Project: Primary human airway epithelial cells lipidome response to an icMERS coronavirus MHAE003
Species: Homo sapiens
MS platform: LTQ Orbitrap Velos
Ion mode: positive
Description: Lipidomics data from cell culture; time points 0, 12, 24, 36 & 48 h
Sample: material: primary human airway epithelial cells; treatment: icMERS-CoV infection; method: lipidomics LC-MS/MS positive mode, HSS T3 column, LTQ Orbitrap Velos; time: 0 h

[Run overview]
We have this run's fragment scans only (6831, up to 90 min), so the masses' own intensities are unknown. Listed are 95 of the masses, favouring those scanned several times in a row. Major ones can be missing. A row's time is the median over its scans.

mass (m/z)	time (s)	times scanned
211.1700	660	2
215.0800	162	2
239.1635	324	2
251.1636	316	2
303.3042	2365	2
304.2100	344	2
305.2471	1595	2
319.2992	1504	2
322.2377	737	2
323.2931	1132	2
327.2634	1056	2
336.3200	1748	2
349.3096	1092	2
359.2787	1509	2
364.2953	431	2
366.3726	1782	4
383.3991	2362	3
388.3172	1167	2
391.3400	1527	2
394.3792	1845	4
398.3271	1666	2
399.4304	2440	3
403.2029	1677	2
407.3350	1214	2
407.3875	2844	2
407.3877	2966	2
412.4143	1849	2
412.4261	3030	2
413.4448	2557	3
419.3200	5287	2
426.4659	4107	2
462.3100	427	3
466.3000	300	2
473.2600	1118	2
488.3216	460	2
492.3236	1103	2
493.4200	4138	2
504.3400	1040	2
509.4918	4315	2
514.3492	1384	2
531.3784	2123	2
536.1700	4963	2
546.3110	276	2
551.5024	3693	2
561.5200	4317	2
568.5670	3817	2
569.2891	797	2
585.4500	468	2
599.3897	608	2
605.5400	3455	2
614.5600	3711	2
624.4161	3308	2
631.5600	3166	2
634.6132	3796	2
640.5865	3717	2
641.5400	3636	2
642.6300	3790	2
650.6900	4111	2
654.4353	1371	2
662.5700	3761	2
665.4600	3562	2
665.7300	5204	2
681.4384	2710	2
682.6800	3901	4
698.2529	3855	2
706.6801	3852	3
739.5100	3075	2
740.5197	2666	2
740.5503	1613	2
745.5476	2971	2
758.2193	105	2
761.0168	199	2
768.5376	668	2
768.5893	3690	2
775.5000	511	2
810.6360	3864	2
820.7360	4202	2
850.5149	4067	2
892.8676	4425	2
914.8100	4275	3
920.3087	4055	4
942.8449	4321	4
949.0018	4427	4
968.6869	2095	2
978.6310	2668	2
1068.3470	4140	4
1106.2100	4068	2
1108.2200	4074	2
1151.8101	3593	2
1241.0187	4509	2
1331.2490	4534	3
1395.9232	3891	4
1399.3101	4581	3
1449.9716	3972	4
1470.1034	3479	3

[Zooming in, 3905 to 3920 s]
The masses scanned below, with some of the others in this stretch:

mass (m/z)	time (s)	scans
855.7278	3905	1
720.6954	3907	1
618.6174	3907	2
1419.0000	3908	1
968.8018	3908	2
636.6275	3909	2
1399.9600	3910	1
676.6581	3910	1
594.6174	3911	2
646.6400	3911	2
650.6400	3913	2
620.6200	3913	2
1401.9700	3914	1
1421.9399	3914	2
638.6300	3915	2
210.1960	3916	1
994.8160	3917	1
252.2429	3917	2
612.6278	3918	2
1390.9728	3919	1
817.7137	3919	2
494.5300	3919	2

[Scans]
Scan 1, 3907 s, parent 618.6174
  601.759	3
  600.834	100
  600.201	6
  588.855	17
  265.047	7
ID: Ion formula C41H80NO2+; adduct and structure open. This scan alone may not settle the call. Much of the strong signal is not assigned to this ion.

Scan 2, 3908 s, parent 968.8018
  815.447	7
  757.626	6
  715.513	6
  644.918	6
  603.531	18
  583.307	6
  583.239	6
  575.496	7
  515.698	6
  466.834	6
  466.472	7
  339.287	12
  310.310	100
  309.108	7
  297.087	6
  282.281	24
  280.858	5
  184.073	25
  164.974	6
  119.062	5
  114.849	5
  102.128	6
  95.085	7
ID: Likely formula C57H110NO8P ([M+H]+, ion C57H111NO8P+). Confidence 0.77.
Peaks:
- 310.310 C20H40NO+
- 309.108 C12H22O7P+
- 297.087 C14H18O5P+
- 184.073 C5H15NO4P+
- 102.128 C6H16N+
- 95.085 C7H11+
Ranked candidates for C57H110NO8P [M+H]+:
- CCCCCCC=CCCCCCCCCCC(=O)OC(COC=CCCCCCCCCCCCCCC)COP(=O)(O)OCCNC(=O)CCCCCCCCCCCCCCCCC 0.05
- CCCCCCCCC=CCCCCCCCC(=O)OC(COC=CCCCCCCCCCCCCCC)COP(=O)(O)OCCNC(=O)CCCCCCCCCCCCCCCCC 0.04
- CCCCCCCCCCCC=CCCCCC(=O)OC(COC=CCCCCCCCCCCCCCC)COP(=O)(O)OCCNC(=O)CCCCCCCCCCCCCCCCC 0.04
- something else 0.87

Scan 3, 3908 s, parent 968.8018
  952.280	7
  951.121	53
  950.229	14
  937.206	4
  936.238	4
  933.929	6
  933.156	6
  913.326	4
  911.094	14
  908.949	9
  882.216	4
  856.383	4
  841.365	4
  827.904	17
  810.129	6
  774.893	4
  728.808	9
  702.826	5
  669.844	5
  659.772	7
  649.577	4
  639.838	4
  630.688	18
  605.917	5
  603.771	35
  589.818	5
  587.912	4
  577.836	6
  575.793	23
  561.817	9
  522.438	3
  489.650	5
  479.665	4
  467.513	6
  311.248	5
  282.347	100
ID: Ion formula probably C57H111NO8P+. This scan alone may not settle the call. Much of the strong signal is not assigned to this ion.

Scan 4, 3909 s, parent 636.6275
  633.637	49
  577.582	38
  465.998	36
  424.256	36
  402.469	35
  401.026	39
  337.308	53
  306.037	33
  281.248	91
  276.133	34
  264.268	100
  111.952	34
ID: Tentatively the lipid Cer 41:1;O2 (C41H81NO3, [M+H]+).

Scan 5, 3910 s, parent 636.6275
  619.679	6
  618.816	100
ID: Ion formula probably C41H82NO3+. Much of the strong signal is not assigned to this ion.

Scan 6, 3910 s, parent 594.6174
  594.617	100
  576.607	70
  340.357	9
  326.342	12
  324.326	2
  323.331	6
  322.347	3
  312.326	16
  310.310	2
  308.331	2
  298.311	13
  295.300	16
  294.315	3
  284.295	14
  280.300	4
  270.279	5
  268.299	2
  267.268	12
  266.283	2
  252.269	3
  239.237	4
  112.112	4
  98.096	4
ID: Likely formula C39H79NO2 ([M+H]+, ion C39H80NO2+). Confidence 0.88.
Peaks:
- 594.617 C39H80NO2+ precursor
- 576.607 C39H78NO+ loss of H2O
- 340.357 C22H46NO+
- 326.342 C21H44NO+
- 323.331 C22H43O+
- 312.326 C20H42NO+
- 298.311 C19H40NO+
- 295.300 C20H39O+
- 294.315 C20H40N+
- 284.295 C18H38NO+
- 280.300 C19H38N+
- 270.279 C17H36NO+
- 267.268 C18H35O+
- 252.269 C17H34N+
- 239.237 C16H31O+
- 112.112 C7H14N+
- 98.096 C6H12N+

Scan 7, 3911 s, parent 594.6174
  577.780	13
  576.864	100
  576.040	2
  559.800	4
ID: Ion formula C39H80NO2+; adduct and structure open. This scan alone may not settle the call.

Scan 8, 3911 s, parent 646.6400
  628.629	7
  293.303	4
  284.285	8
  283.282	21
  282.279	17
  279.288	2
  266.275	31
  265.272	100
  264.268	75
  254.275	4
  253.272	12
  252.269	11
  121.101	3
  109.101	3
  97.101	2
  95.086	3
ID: Ion formula probably C43H82NO2+. What was isolated is the M+2 isotope of that ion.

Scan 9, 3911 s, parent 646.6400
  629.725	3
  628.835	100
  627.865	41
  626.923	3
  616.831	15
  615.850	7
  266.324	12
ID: Likely inorganic or metal-containing ion. This scan alone may not settle the call. Confidence 0.78.

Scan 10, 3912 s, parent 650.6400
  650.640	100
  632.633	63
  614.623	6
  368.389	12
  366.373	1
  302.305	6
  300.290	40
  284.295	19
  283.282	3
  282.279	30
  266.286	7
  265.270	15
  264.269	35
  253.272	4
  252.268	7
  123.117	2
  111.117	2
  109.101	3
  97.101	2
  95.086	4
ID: The fragments point to ceramide: Cer 18:1;O2/24:0, C42H83NO3, [M+H]+.
Peaks:
- 650.640 C42H84NO3+ precursor
- 632.633 C42H82NO2+ loss of H2O
- 614.623 C42H80NO+ loss of 2 H2O
- 368.389 C24H50NO+
- 302.305 C18H40NO2+
- 300.290 C18H38NO2+
- 284.295 C18H38NO+
- 282.279 C18H36NO+
- 264.269 C18H34N+
- 252.268 C17H34N+
- 109.101 C8H13+
- 95.086 C7H11+

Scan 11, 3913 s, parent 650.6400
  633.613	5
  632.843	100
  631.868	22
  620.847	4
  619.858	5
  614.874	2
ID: Ion formula probably C42H84NO3+. Much of the strong signal is not assigned to this ion.

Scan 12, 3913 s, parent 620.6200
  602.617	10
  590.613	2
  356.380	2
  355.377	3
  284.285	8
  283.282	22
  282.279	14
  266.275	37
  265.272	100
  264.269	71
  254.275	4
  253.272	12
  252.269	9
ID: Ion formula probably C41H80NO2+. What was isolated is the M+2 isotope of that ion.

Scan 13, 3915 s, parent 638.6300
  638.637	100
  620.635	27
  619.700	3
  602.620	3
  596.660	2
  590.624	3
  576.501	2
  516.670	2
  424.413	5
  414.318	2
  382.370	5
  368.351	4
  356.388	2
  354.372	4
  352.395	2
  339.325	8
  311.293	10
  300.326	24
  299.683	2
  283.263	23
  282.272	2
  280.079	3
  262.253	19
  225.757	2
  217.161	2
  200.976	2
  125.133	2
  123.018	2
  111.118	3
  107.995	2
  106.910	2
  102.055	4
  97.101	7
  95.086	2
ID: By mass alone: 111.118 C8H15+, 102.055 C4H8NO2+, 97.101 C7H13+, 95.086 C7H11+.

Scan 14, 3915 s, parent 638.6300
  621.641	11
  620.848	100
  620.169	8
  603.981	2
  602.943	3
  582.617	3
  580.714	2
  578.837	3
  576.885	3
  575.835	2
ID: Likely inorganic or metal-containing ion. Confidence 0.65.

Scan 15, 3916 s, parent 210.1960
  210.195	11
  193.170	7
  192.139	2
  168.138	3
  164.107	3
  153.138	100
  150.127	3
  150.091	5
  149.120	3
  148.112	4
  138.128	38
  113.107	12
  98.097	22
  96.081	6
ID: Likely formula C12H23N3 ([M+H]+, ion C12H24N3+). Confidence 0.85.
Peaks:
- 210.195 C12H24N3+ precursor
- 193.170 C12H21N2+ loss of NH3
- 153.138 C9H17N2+ loss of C3H7N
- 138.128 C9H16N+ loss of C3H8N2
- 113.107 C6H13N2+ loss of C6H11N
- 98.097 C6H12N+
- 96.081 C6H10N+

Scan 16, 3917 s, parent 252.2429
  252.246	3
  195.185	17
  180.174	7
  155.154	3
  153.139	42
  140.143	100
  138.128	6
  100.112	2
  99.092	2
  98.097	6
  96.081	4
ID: Likely formula C15H29N3 ([M+H]+, ion C15H30N3+). Confidence 0.98.
Peaks:
- 252.246 C15H30N3+ precursor
- 195.185 C12H23N2+ loss of C3H7N
- 180.174 C12H22N+ loss of C3H8N2
- 153.139 C9H17N2+ loss of C6H13N
- 140.143 C9H18N+
- 138.128 C9H16N+
- 98.097 C6H12N+
- 96.081 C6H10N+

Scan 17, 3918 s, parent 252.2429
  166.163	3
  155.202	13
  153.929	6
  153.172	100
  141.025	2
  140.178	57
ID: Ion formula C15H30N3+; adduct and structure open. This scan alone may not settle the call. Much of the strong signal is not assigned to this ion.

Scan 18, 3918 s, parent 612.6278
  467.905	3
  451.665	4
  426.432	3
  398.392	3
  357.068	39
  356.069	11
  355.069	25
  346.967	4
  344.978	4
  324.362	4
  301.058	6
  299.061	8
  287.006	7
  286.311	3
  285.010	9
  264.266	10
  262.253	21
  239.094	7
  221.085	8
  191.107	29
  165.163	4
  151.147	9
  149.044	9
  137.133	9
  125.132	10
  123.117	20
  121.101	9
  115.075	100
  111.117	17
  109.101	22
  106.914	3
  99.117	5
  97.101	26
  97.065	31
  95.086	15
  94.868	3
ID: By mass alone: 125.132 C9H17+, 123.117 C9H15+, 121.101 C9H13+, 115.075 C6H11O2+, 111.117 C8H15+, 109.101 C8H13+, 97.101 C7H13+, 97.065 C6H9O+, 95.086 C7H11+.

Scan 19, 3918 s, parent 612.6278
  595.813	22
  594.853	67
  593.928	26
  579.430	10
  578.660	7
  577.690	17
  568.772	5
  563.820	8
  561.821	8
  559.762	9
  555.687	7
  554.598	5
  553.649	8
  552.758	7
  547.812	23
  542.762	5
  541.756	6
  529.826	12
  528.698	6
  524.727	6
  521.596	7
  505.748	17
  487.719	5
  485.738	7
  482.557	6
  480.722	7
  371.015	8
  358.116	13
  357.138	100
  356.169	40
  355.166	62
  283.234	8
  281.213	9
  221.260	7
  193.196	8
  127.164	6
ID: Likely inorganic or metal-containing ion. Confidence 0.65.

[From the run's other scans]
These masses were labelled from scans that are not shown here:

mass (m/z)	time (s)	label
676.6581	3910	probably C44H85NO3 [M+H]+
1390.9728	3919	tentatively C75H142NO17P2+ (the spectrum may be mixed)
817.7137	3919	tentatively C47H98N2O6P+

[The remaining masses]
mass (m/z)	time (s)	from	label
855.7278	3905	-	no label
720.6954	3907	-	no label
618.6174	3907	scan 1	probably C41H80NO2+ (the spectrum may be mixed)
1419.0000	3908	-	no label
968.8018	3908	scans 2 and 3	probably C57H110NO8P [M+H]+
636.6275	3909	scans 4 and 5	tentatively Cer 41:1;O2, C41H81NO3 [M+H]+
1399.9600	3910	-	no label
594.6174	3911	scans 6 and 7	probably C39H79NO2 [M+H]+
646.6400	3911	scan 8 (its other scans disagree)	perhaps an isotope peak of C43H82NO2+
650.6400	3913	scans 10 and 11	Cer 18:1;O2/24:0, C42H83NO3 [M+H]+
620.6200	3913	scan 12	perhaps an isotope peak of C41H80NO2+
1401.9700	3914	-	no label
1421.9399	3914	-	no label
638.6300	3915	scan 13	no label
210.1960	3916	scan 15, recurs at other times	probably C12H23N3 [M+H]+ (perhaps background, or a peak's tail)
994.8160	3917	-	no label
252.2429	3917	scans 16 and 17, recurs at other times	probably C15H29N3 [M+H]+ (perhaps background, or a peak's tail)
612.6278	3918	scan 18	no label
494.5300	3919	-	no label